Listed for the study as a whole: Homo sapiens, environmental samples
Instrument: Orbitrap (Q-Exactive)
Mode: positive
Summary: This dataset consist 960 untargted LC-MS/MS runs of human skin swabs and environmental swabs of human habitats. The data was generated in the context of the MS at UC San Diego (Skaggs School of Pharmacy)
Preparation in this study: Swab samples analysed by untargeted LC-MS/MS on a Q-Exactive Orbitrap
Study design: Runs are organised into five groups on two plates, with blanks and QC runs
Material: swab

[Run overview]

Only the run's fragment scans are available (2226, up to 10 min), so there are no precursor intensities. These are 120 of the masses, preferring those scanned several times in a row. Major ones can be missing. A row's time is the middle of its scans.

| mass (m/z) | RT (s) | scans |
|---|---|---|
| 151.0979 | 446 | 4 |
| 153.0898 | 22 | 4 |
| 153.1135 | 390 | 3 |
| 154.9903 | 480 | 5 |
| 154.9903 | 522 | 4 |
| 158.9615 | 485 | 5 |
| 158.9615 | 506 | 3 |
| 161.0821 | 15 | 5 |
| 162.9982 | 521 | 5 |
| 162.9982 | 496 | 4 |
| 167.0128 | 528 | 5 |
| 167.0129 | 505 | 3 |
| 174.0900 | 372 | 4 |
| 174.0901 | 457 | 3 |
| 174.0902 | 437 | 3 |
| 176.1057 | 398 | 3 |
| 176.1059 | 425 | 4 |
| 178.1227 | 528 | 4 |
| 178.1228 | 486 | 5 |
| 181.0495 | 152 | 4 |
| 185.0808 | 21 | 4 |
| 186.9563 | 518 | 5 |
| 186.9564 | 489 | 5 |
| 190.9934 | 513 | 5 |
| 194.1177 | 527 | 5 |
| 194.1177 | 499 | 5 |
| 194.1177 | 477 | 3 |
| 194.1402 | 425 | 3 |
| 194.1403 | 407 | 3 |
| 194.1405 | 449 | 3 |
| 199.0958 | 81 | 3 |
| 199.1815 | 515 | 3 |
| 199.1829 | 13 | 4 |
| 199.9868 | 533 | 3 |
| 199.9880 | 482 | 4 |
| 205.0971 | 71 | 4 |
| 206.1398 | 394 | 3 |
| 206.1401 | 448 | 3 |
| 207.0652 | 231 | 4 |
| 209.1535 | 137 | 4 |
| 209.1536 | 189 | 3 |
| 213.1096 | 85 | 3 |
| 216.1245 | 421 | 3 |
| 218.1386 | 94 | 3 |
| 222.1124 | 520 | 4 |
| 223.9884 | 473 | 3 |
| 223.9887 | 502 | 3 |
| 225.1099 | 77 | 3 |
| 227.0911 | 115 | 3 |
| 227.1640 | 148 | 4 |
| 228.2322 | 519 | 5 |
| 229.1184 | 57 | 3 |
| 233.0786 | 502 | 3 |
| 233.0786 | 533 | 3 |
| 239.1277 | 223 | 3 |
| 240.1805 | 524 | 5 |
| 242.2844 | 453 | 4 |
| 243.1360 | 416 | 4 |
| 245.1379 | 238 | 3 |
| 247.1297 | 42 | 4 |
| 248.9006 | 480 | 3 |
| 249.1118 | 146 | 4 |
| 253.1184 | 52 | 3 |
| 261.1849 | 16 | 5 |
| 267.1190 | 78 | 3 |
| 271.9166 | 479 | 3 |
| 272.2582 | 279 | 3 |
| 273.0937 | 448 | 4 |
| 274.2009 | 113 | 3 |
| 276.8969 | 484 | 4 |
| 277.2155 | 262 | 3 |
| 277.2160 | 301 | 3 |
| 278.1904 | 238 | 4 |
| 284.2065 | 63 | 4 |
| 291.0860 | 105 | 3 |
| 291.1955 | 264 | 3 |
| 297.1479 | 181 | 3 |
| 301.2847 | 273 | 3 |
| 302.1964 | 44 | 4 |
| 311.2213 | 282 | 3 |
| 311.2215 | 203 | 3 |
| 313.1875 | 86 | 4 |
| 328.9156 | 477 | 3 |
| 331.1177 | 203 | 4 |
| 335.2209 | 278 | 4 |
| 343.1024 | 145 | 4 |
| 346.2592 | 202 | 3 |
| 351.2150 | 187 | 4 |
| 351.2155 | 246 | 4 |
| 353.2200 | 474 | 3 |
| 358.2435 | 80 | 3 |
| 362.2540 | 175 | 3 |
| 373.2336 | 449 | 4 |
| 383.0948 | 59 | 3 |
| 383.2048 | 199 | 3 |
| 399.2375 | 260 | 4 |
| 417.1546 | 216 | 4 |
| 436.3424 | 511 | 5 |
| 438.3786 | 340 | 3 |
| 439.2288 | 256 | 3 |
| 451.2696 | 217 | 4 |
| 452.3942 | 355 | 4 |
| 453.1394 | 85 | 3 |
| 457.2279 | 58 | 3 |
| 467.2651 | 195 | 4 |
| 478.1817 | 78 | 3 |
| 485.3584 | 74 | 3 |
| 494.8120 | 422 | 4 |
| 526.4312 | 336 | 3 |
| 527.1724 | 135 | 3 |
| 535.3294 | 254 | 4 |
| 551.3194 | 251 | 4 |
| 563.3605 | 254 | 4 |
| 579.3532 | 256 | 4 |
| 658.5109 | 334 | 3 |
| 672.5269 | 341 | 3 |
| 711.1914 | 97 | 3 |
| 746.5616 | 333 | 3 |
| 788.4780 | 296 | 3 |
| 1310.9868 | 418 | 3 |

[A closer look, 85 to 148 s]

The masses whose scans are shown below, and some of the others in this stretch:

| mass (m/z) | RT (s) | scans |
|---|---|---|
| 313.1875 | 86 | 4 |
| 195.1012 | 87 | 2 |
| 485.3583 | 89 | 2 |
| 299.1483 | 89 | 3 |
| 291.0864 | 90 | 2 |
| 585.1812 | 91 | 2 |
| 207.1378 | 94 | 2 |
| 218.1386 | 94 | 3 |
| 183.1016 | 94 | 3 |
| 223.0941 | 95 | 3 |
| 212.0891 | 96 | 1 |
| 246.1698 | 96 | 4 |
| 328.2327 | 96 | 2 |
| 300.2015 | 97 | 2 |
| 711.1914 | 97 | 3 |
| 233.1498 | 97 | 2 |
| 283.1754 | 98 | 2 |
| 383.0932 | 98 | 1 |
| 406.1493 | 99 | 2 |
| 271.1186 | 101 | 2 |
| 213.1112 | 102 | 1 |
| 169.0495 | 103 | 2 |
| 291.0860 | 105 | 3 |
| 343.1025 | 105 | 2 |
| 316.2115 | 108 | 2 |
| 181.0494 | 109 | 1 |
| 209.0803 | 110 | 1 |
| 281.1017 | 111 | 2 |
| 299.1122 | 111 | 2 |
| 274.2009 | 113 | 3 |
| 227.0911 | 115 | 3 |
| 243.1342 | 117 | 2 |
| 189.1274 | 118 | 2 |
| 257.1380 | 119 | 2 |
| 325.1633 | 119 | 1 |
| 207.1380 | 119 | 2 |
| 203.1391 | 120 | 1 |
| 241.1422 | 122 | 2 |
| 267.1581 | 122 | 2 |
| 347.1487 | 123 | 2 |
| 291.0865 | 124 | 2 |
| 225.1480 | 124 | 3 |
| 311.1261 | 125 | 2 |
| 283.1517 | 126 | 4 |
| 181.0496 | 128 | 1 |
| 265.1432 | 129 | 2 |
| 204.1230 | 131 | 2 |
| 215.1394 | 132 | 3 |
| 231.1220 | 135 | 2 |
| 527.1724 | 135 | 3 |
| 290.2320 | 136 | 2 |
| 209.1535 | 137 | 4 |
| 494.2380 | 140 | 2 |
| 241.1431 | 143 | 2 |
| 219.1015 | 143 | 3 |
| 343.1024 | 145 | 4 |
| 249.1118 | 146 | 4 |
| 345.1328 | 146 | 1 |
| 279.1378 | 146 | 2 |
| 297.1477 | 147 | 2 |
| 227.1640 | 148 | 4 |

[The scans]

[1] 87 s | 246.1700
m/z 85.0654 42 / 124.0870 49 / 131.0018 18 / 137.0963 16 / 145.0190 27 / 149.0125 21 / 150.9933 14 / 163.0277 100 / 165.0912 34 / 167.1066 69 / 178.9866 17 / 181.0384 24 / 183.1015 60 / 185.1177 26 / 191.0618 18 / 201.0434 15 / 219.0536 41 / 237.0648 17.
Best ion formula, uncertain: C12H24NO4+. Some main peaks are unassigned, so the spectrum may be mixed.

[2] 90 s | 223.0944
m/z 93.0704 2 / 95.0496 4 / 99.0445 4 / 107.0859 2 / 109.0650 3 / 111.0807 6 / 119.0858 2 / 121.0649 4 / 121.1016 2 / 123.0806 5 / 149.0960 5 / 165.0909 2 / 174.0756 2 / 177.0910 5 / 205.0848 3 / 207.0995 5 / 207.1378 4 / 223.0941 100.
Best ion formula, uncertain: C10H16NaO4+.
Assigned peaks: m/z 93.0704 C7H9+ (C3H7NaO4 lost); m/z 95.0496 C6H7O+ (C4H9NaO3 lost); m/z 99.0445 C5H7O2+ (C5H9NaO2 lost); m/z 107.0859 C8H11+ (C2H5NaO4 lost); m/z 109.0650 C7H9O+ (C3H7NaO3 lost); m/z 111.0807 C7H11O+ (C3H5NaO3 lost); m/z 119.0858 C9H11+; m/z 121.0649 C8H9O+; m/z 121.1016 C9H13+ (CH3NaO4 lost); m/z 149.0960 C10H13O+; m/z 165.0909 C10H13O2+; m/z 223.0941 C10H16NaO4+ precursor

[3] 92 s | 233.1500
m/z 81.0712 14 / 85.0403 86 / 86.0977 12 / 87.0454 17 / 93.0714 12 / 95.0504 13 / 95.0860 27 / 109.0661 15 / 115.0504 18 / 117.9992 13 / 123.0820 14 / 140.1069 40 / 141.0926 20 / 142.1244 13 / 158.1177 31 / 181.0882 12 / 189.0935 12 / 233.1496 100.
Composition C10H21N2O4+; not identified further. A better scan would help confirm this.

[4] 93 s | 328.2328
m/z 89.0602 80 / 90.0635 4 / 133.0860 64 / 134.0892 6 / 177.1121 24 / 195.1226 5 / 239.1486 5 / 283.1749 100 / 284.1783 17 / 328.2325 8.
[M+NH4]+ of C14H30O7; best candidate, uncertain: CCOCCOCCOCCOCCOCCOCCO. Class: Organooxygen compounds.
Assigned peaks: m/z 89.0602 C4H9O2+; m/z 133.0860 C6H13O3+; m/z 177.1121 C8H17O4+; m/z 195.1226 C8H19O5+ (C6H15NO2 lost); m/z 239.1486 C10H23O6+ (C4H11NO lost); m/z 283.1749 C12H27O7+ (C2H7N lost); m/z 328.2325 C14H34NO7+ precursor
Chance of each structure for C14H30O7 [M+NH4]+: 0.62 CCOCCOCCOCCOCCOCCOCCO; 0.38 other

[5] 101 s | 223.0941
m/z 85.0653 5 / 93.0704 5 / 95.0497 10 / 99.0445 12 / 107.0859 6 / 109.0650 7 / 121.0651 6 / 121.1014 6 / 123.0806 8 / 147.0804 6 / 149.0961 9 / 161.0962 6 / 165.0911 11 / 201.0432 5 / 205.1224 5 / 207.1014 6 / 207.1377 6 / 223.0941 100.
Likely formula C10H16O4 ([M+Na]+, ion C10H16NaO4+).
Assigned peaks: m/z 85.0653 C5H9O+ (C5H7NaO3 lost); m/z 93.0704 C7H9+ (C3H7NaO4 lost); m/z 95.0497 C6H7O+ (C4H9NaO3 lost); m/z 99.0445 C5H7O2+ (C5H9NaO2 lost); m/z 107.0859 C8H11+ (C2H5NaO4 lost); m/z 109.0650 C7H9O+ (C3H7NaO3 lost); m/z 121.0651 C8H9O+; m/z 121.1014 C9H13+ (CH3NaO4 lost); m/z 147.0804 C10H11O+; m/z 149.0961 C10H13O+; m/z 165.0911 C10H13O2+; m/z 223.0941 C10H16NaO4+ precursor

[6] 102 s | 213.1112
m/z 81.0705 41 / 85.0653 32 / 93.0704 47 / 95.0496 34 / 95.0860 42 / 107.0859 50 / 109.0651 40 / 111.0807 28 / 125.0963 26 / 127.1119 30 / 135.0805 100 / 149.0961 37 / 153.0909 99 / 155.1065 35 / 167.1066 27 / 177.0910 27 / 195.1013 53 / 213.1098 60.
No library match. Formula candidates: C11H17O4+, score 0.88. Under C11H17O4+: assigned product ions: 195.1013 C11H15O3+, 177.0910 C11H13O2+, 167.1066 C10H15O2+, 155.1065 C9H15O2+, 153.0909 C9H13O2+, 149.0961 C10H13O+, 127.1119 C8H15O+, 125.0963 C8H13O+, 111.0807 C7H11O+, 109.0651 C7H9O+, 107.0859 C8H11+, 95.0860 C7H11+, 95.0496 C6H7O+, 93.0704 C7H9+, 85.0653 C5H9O+, 81.0705 C6H9+. Precursor loses H2O to 195.1013, C2H4O2 to 153.0909, CH2O2 + H2O to 149.0961, C3H2O3 to 127.1119.

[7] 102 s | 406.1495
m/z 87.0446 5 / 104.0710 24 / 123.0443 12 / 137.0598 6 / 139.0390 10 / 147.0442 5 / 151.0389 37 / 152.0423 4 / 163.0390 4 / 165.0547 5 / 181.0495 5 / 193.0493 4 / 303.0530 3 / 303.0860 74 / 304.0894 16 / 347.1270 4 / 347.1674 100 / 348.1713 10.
Likely formula C20H23NO8 ([M+H]+, ion C20H24NO8+).
Assigned peaks: m/z 87.0446 C4H7O2+; m/z 104.0710 C4H10NO2+; m/z 123.0443 C7H7O2+; m/z 137.0598 C8H9O2+; m/z 139.0390 C7H7O3+; m/z 147.0442 C9H7O2+; m/z 151.0389 C8H7O3+; m/z 165.0547 C9H9O3+; m/z 181.0495 C9H9O4+; m/z 303.0860 C16H15O6+ (C4H9NO2 lost)
Chance of each structure for C20H23NO8 [M+H]+: 0.14 O=C(O)CCCNCc1c(O)cc(O)c2c1OC(c1ccc(O)c(O)c1)C(O)C2 (in silico); 0.86 other

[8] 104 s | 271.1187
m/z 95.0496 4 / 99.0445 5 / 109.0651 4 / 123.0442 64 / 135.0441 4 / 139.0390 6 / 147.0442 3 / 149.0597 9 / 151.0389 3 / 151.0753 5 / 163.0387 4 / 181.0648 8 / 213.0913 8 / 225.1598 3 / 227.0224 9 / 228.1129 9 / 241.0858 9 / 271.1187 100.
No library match. Formula candidates: C14H15N4O2+, score 0.39. Precursor loses HNCO to 228.1129. Small ions: 139.0390 C7H7O3+, 123.0442 C7H7O2+, 109.0651 C7H9O+, 99.0445 C5H7O2+, 95.0496 C6H7O+.

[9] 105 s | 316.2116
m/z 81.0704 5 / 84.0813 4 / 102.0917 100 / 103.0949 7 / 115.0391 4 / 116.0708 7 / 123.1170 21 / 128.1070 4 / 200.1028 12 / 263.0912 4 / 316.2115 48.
Likely formula C16H29NO5 ([M+H]+, ion C16H30NO5+).
Assigned peaks: m/z 81.0704 C6H9+; m/z 102.0917 C5H12NO+; m/z 115.0391 C5H7O3+; m/z 116.0708 C5H10NO2+; m/z 123.1170 C9H15+ (C7H15NO5 lost); m/z 316.2115 C16H30NO5+ precursor
Chance of each structure for C16H29NO5 [M+H]+: 0.13 COC(=O)CCC(=O)OCCN1C(C)(C)CC(O)CC1(C)C; 0.87 other

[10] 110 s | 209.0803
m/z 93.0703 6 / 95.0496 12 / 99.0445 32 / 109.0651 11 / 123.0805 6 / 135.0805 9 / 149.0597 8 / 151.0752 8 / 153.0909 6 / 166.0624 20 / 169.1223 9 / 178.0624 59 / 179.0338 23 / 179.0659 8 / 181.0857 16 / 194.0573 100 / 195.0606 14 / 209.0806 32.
Likely formula C11H12O4 ([M+H]+, ion C11H13O4+).
Assigned peaks: m/z 93.0703 C7H9+ (C4H4O4 lost); m/z 95.0496 C6H7O+ (C5H6O3 lost); m/z 99.0445 C5H7O2+ (C6H6O2 lost); m/z 109.0651 C7H9O+ (C4H4O3 lost); m/z 149.0597 C9H9O2+ (C2H4O2 lost); m/z 151.0752 C9H11O2+ (C2H2O2 lost); m/z 153.0909 C9H13O2+ (C2O2 lost); m/z 166.0624 C9H10O3+•; m/z 178.0624 C10H10O3+•; m/z 179.0338 C9H7O4+ (C2H6 lost); m/z 181.0857 C10H13O3+ (CO lost); m/z 194.0573 C10H10O4+•; m/z 209.0806 C11H13O4+ precursor
Chance of each structure for C11H12O4 [M+H]+: 0.21 4,6,7-trimethoxy-1-benzofuran, COc1cc(OC)c2ccoc2c1OC; 0.04 4,5,7-trimethoxy-2-benzofuran, COc1cc(OC)c2cocc2c1OC; 0.04 4,5,6-trimethoxy-1-benzofuran, COc1cc2occc2c(OC)c1OC; 0.71 other

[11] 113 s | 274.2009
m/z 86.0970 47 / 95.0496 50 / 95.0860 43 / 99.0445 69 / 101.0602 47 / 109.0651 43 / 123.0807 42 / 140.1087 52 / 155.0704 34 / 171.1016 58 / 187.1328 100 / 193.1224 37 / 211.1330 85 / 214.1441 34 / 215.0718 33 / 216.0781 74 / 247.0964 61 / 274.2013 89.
Best ion formula, uncertain: C14H28NO4+. A better scan would help confirm this.

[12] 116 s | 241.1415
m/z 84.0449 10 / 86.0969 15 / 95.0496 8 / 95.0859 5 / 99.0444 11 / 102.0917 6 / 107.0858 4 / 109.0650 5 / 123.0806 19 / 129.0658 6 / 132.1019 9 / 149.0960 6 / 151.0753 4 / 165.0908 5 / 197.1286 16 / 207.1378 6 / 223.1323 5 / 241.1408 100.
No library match. Formula: undetermined. Precursor loses H2O to 223.1323. Small ions: 132.1019 C6H14NO2+, 102.0917 C5H12NO+, 86.0969 C5H12N+. Often a marker: 86.0969 (leucine or isoleucine immonium); isomers are possible.

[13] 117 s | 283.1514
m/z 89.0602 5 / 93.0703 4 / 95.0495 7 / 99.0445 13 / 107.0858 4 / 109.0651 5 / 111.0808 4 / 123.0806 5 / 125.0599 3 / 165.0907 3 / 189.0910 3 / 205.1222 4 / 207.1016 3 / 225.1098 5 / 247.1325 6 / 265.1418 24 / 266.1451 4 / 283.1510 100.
Likely formula C13H24O5 ([M+Na]+, ion C13H24NaO5+). A better scan would help confirm this.
Assigned peaks: m/z 89.0602 C4H9O2+ (C9H15NaO3 lost); m/z 93.0703 C7H9+; m/z 95.0495 C6H7O+; m/z 99.0445 C5H7O2+ (C8H17NaO3 lost); m/z 107.0858 C8H11+; m/z 109.0651 C7H9O+; m/z 111.0808 C7H11O+ (C6H13NaO4 lost); m/z 125.0599 C7H9O2+; m/z 165.0907 C10H13O2+; m/z 205.1222 C13H17O2+; m/z 225.1098 C10H18NaO4+ (C3H6O lost); m/z 265.1418 C13H22NaO4+ (H2O lost); m/z 283.1510 C13H24NaO5+ precursor

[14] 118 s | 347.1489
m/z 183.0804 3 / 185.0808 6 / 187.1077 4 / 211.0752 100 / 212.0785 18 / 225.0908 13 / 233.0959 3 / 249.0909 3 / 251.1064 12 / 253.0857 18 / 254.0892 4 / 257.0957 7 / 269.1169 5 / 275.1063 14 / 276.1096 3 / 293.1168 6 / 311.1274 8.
Tentatively Oc1ccc2cc1-c1cc(ccc1O)CC(O)C(O)CC(O)C(O)C2 or a related isomer (C19H22O6, [M+H]+).
Assigned peaks: m/z 185.0808 C9H13O4+ (C10H10O2 lost); m/z 211.0752 C14H11O2+ (C5H12O4 lost); m/z 225.0908 C15H13O2+ (C4H10O4 lost); m/z 251.1064 C17H15O2+; m/z 253.0857 C16H13O3+; m/z 257.0957 C19H13O+; m/z 269.1169 C17H17O3+ (C2H6O3 lost); m/z 275.1063 C19H15O2+; m/z 293.1168 C19H17O3+ (3 H2O lost); m/z 311.1274 C19H19O4+ (2 H2O lost)
Chance of each structure for C19H22O6 [M+H]+: 0.35 Oc1ccc2cc1-c1cc(ccc1O)CC(O)C(O)CC(O)C(O)C2; 0.11 Oc1ccc2cc1-c1cc(ccc1O)CC(O)C(O)C(O)CC(O)C2; 0.54 other

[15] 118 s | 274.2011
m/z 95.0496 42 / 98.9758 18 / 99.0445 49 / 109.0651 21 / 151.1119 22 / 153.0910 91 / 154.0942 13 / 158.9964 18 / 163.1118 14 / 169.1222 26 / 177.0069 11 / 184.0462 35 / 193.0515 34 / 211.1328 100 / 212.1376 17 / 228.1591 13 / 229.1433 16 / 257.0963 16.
Likely formula C14H24O4 ([M+NH4]+, ion C14H28NO4+).

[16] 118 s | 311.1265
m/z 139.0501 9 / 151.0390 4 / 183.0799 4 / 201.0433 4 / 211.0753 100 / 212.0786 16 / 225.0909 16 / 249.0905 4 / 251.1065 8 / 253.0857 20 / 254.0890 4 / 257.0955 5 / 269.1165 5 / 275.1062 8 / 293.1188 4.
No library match. Formula candidates: C11H23N2O6S+, score 0.25; C14H20ClN4O2+, score 0.09. Small ions: 139.0501 C6H7N2O2+.

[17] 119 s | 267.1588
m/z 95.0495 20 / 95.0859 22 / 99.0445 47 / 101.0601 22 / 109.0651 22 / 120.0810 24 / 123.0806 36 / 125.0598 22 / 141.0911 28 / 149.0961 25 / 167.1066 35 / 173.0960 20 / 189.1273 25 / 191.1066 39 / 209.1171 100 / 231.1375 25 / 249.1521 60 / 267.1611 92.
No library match. Formula: undetermined. Precursor loses 2 H2O to 231.1375. Small ions: 149.0961 C10H13O+, 141.0911 C8H13O2+, 125.0598 C7H9O2+, 120.0810 C8H10N+, 109.0651 C7H9O+, 101.0601 C5H9O2+, 99.0445 C5H7O2+, 95.0859 C7H11+, 95.0495 C6H7O+. Often a marker: 120.0810 (phenylalanine immonium); isomers are possible.

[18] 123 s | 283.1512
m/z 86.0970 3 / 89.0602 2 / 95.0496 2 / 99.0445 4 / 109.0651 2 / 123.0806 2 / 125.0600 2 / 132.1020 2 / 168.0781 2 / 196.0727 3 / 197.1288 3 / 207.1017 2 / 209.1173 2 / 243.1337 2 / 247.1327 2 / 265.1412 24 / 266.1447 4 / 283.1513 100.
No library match. Formula: undetermined. Precursor loses H2O to 265.1412. Small ions: 132.1020 C6H14NO2+, 99.0445 C5H7O2+, 89.0602 C4H9O2+, 86.0970 C5H12N+.

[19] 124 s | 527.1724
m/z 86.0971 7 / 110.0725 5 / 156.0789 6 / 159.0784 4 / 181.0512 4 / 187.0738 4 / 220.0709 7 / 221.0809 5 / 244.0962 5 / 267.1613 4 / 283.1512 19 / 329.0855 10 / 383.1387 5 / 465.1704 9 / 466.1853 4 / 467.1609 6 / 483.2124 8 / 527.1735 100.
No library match. Formula: undetermined. Small ions: 86.0971 C5H12N+.

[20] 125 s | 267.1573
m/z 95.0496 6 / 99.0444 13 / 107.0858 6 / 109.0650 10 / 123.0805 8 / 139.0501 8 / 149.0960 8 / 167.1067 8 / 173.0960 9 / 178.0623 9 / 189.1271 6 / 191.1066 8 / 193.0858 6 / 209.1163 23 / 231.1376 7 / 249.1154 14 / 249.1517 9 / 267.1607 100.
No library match. Formula: undetermined. Precursor loses 2 H2O to 231.1376. Small ions: 149.0960 C10H13O+, 109.0650 C7H9O+, 99.0444 C5H7O2+.

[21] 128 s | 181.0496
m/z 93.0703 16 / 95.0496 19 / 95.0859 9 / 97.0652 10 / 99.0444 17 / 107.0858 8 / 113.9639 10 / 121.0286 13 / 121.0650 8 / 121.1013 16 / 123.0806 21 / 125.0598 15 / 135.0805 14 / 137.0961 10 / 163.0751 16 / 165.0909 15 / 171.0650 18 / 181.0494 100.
Composition C9H9O4+; not identified further.

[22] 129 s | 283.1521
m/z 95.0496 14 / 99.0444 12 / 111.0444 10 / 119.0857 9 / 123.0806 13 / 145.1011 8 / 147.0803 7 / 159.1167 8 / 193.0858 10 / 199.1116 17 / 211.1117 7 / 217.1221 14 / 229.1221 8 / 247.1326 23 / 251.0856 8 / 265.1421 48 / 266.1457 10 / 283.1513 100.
Best ion formula, uncertain: C13H24NaO5+. A better scan would help confirm this.
Assigned peaks: m/z 95.0496 C6H7O+; m/z 99.0444 C5H7O2+ (C8H17NaO3 lost); m/z 111.0444 C6H7O2+; m/z 119.0857 C9H11+; m/z 145.1011 C11H13+; m/z 147.0803 C10H11O+; m/z 159.1167 C12H15+; m/z 265.1421 C13H22NaO4+ (H2O lost); m/z 283.1513 C13H24NaO5+ precursor

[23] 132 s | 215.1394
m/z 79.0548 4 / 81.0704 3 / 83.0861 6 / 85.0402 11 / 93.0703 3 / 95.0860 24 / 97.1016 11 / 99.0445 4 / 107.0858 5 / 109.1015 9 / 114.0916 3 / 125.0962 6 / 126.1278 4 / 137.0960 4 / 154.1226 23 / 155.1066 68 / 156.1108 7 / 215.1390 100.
Best ion formula, uncertain: C10H19N2O3+.
Assigned peaks: m/z 79.0548 C6H7+ (C4H12N2O3 lost); m/z 81.0704 C6H9+ (C4H10N2O3 lost); m/z 83.0861 C6H11+ (C4H8N2O3 lost); m/z 85.0402 C3H5N2O+ (C7H14O2 lost); m/z 93.0703 C7H9+ (C3H10N2O3 lost); m/z 95.0860 C7H11+ (C3H8N2O3 lost); m/z 97.1016 C7H13+ (C3H6N2O3 lost); m/z 99.0445 C5H7O2+ (C5H12N2O lost); m/z 107.0858 C8H11+ (C2H8N2O3 lost); m/z 109.1015 C8H13+ (C2H6N2O3 lost); m/z 125.0962 C8H13O+ (C2H6N2O2 lost); m/z 126.1278 C8H16N+ (C2H3NO3 lost); m/z 137.0960 C9H13O+ (CH6N2O2 lost); m/z 154.1226 C9H16NO+ (CH3NO2 lost); m/z 155.1066 C9H15O2+ (CH4N2O lost); m/z 215.1390 C10H19N2O3+ precursor

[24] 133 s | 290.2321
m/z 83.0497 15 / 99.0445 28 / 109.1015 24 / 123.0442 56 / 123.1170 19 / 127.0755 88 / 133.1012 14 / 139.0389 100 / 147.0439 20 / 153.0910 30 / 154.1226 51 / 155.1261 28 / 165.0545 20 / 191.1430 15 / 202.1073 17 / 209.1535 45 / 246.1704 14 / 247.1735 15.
Likely formula C15H31NO4 ([M+H]+, ion C15H32NO4+). A better scan would help confirm this.
Assigned peaks: m/z 83.0497 C5H7O+; m/z 99.0445 C5H7O2+; m/z 109.1015 C8H13+; m/z 123.0442 C7H7O2+; m/z 123.1170 C9H15+; m/z 127.0755 C7H11O2+; m/z 133.1012 C10H13+; m/z 153.0910 C9H13O2+; m/z 154.1226 C9H16NO+; m/z 191.1430 C13H19O+; m/z 209.1535 C13H21O2+; m/z 246.1704 C12H24NO4+ (C3H8 lost)

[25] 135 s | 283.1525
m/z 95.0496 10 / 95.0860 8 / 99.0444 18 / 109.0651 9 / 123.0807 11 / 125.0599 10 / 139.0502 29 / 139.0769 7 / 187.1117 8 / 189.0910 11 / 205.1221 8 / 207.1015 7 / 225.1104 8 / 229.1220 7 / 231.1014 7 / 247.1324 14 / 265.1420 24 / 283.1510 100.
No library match. Formula: undetermined. Precursor loses H2O to 265.1420, 2 H2O to 247.1324, 3 H2O to 229.1220. Small ions: 125.0599 C7H9O2+, 109.0651 C7H9O+, 99.0444 C5H7O2+, 95.0860 C7H11+, 95.0496 C6H7O+.

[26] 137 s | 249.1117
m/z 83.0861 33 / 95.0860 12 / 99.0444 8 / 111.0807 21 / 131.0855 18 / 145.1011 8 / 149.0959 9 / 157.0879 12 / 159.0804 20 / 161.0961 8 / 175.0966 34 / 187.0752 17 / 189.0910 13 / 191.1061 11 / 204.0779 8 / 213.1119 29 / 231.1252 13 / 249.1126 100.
Composition C14H17O4+; not identified further.
Assigned peaks: m/z 83.0861 C6H11+ (C8H6O4 lost); m/z 95.0860 C7H11+ (C7H6O4 lost); m/z 99.0444 C5H7O2+ (C9H10O2 lost); m/z 111.0807 C7H11O+ (C7H6O3 lost); m/z 131.0855 C10H11+ (C4H6O4 lost); m/z 145.1011 C11H13+ (C3H4O4 lost); m/z 149.0959 C10H13O+ (C4H4O3 lost); m/z 159.0804 C11H11O+ (C3H6O3 lost); m/z 161.0961 C11H13O+ (C3H4O3 lost); m/z 187.0752 C12H11O2+ (C2H6O2 lost); m/z 189.0910 C12H13O2+ (C2H4O2 lost); m/z 191.1061 C12H15O2+ (C2H2O2 lost); m/z 204.0779 C12H12O3+•; m/z 249.1126 C14H17O4+ precursor

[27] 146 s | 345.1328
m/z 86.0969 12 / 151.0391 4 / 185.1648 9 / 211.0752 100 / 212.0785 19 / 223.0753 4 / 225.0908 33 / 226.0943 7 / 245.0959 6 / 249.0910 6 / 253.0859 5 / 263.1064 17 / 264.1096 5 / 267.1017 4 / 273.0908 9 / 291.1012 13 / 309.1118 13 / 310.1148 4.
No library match. Formula: undetermined. Precursor loses 2 H2O to 309.1118, 3 H2O to 291.1012. Small ions: 86.0969 C5H12N+.

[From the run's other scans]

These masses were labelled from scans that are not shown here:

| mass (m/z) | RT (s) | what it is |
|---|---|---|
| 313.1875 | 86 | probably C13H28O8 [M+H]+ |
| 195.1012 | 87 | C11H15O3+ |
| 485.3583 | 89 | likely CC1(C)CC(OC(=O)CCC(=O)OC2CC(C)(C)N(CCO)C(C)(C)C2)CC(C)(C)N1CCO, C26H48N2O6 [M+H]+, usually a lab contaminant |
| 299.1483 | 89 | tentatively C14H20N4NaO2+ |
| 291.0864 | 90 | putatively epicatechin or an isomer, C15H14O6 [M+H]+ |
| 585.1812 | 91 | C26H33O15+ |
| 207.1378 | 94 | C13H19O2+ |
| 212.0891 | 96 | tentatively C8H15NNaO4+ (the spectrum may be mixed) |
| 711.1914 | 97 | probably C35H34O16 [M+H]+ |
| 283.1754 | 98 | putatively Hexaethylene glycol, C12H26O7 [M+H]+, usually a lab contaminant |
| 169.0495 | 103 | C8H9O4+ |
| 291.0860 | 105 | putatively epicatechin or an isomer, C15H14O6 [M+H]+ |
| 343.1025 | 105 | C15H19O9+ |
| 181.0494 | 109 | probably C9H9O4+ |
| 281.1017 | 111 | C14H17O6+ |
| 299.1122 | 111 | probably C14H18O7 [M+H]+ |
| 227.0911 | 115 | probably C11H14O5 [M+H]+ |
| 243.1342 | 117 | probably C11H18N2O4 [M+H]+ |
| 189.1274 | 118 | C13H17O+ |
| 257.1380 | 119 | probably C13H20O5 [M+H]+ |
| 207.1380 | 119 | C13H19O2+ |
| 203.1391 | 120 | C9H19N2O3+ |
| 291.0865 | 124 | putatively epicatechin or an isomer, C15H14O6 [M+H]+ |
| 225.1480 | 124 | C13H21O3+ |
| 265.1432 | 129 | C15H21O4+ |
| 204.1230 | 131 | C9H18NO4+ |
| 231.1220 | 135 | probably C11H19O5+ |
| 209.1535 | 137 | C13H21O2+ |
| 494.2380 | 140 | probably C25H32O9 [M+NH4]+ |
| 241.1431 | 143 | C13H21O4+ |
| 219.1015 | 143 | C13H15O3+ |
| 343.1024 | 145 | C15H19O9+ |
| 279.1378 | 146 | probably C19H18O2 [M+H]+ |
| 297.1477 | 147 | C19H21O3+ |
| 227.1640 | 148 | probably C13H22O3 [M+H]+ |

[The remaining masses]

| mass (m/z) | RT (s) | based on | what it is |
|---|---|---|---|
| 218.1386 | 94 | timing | probably [M+NH4]+ of the molecule that gives 223.0941 (C10H16O4) |
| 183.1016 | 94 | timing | probably [M+H-H2O]+ of the molecule that gives 223.0941 (C10H16O4) |
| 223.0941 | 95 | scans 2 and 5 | probably C10H16O4 [M+Na]+ |
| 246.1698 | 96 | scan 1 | tentatively C12H24NO4+ (the spectrum may be mixed) |
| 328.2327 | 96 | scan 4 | tentatively CCOCCOCCOCCOCCOCCOCCO, C14H30O7 [M+NH4]+, usually a lab contaminant |
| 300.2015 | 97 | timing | probably [M+NH4]+ of the molecule that gives 283.1754 (putatively Hexaethylene glycol), usually a lab contaminant |
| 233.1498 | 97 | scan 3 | probably C10H21N2O4+ |
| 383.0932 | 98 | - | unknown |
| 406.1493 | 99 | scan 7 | probably C20H23NO8 [M+H]+ |
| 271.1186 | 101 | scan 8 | unknown |
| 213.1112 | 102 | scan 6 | unknown |
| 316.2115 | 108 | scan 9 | probably C16H29NO5 [M+H]+ |
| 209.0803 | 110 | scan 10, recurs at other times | probably C11H12O4 [M+H]+ (perhaps background, or a peak's tail) |
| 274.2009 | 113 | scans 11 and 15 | probably C14H24O4 [M+NH4]+ |
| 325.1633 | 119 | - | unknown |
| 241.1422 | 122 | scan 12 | unknown |
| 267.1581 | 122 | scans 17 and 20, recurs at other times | unknown (perhaps background, or a peak's tail) |
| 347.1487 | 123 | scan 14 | tentatively Oc1ccc2cc1-c1cc(ccc1O)CC(O)C(O)CC(O)C(O)C2 or an isomer, C19H22O6 [M+H]+ |
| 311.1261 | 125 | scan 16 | unknown |
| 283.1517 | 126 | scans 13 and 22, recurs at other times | probably C13H24O5 [M+Na]+ (perhaps background, or a peak's tail) |
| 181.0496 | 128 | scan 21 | probably C9H9O4+ |
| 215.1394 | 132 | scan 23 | tentatively C10H19N2O3+ |
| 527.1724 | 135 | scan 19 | unknown |
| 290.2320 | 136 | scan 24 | probably C15H31NO4 [M+H]+ |
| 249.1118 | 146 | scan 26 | C14H17O4+ |
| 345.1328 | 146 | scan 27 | unknown |

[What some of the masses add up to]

- At 95 s, 3 masses probably come from one molecule, C10H16O4: 223.0941 [M+Na]+, 218.1386 [M+NH4]+ and 183.1016 [M+H-H2O]+.
- At 98 s, 2 masses probably come from one molecule, putatively Hexaethylene glycol (C12H26O7), usually a lab contaminant: 283.1754 [M+H]+ and 300.2015 [M+NH4]+.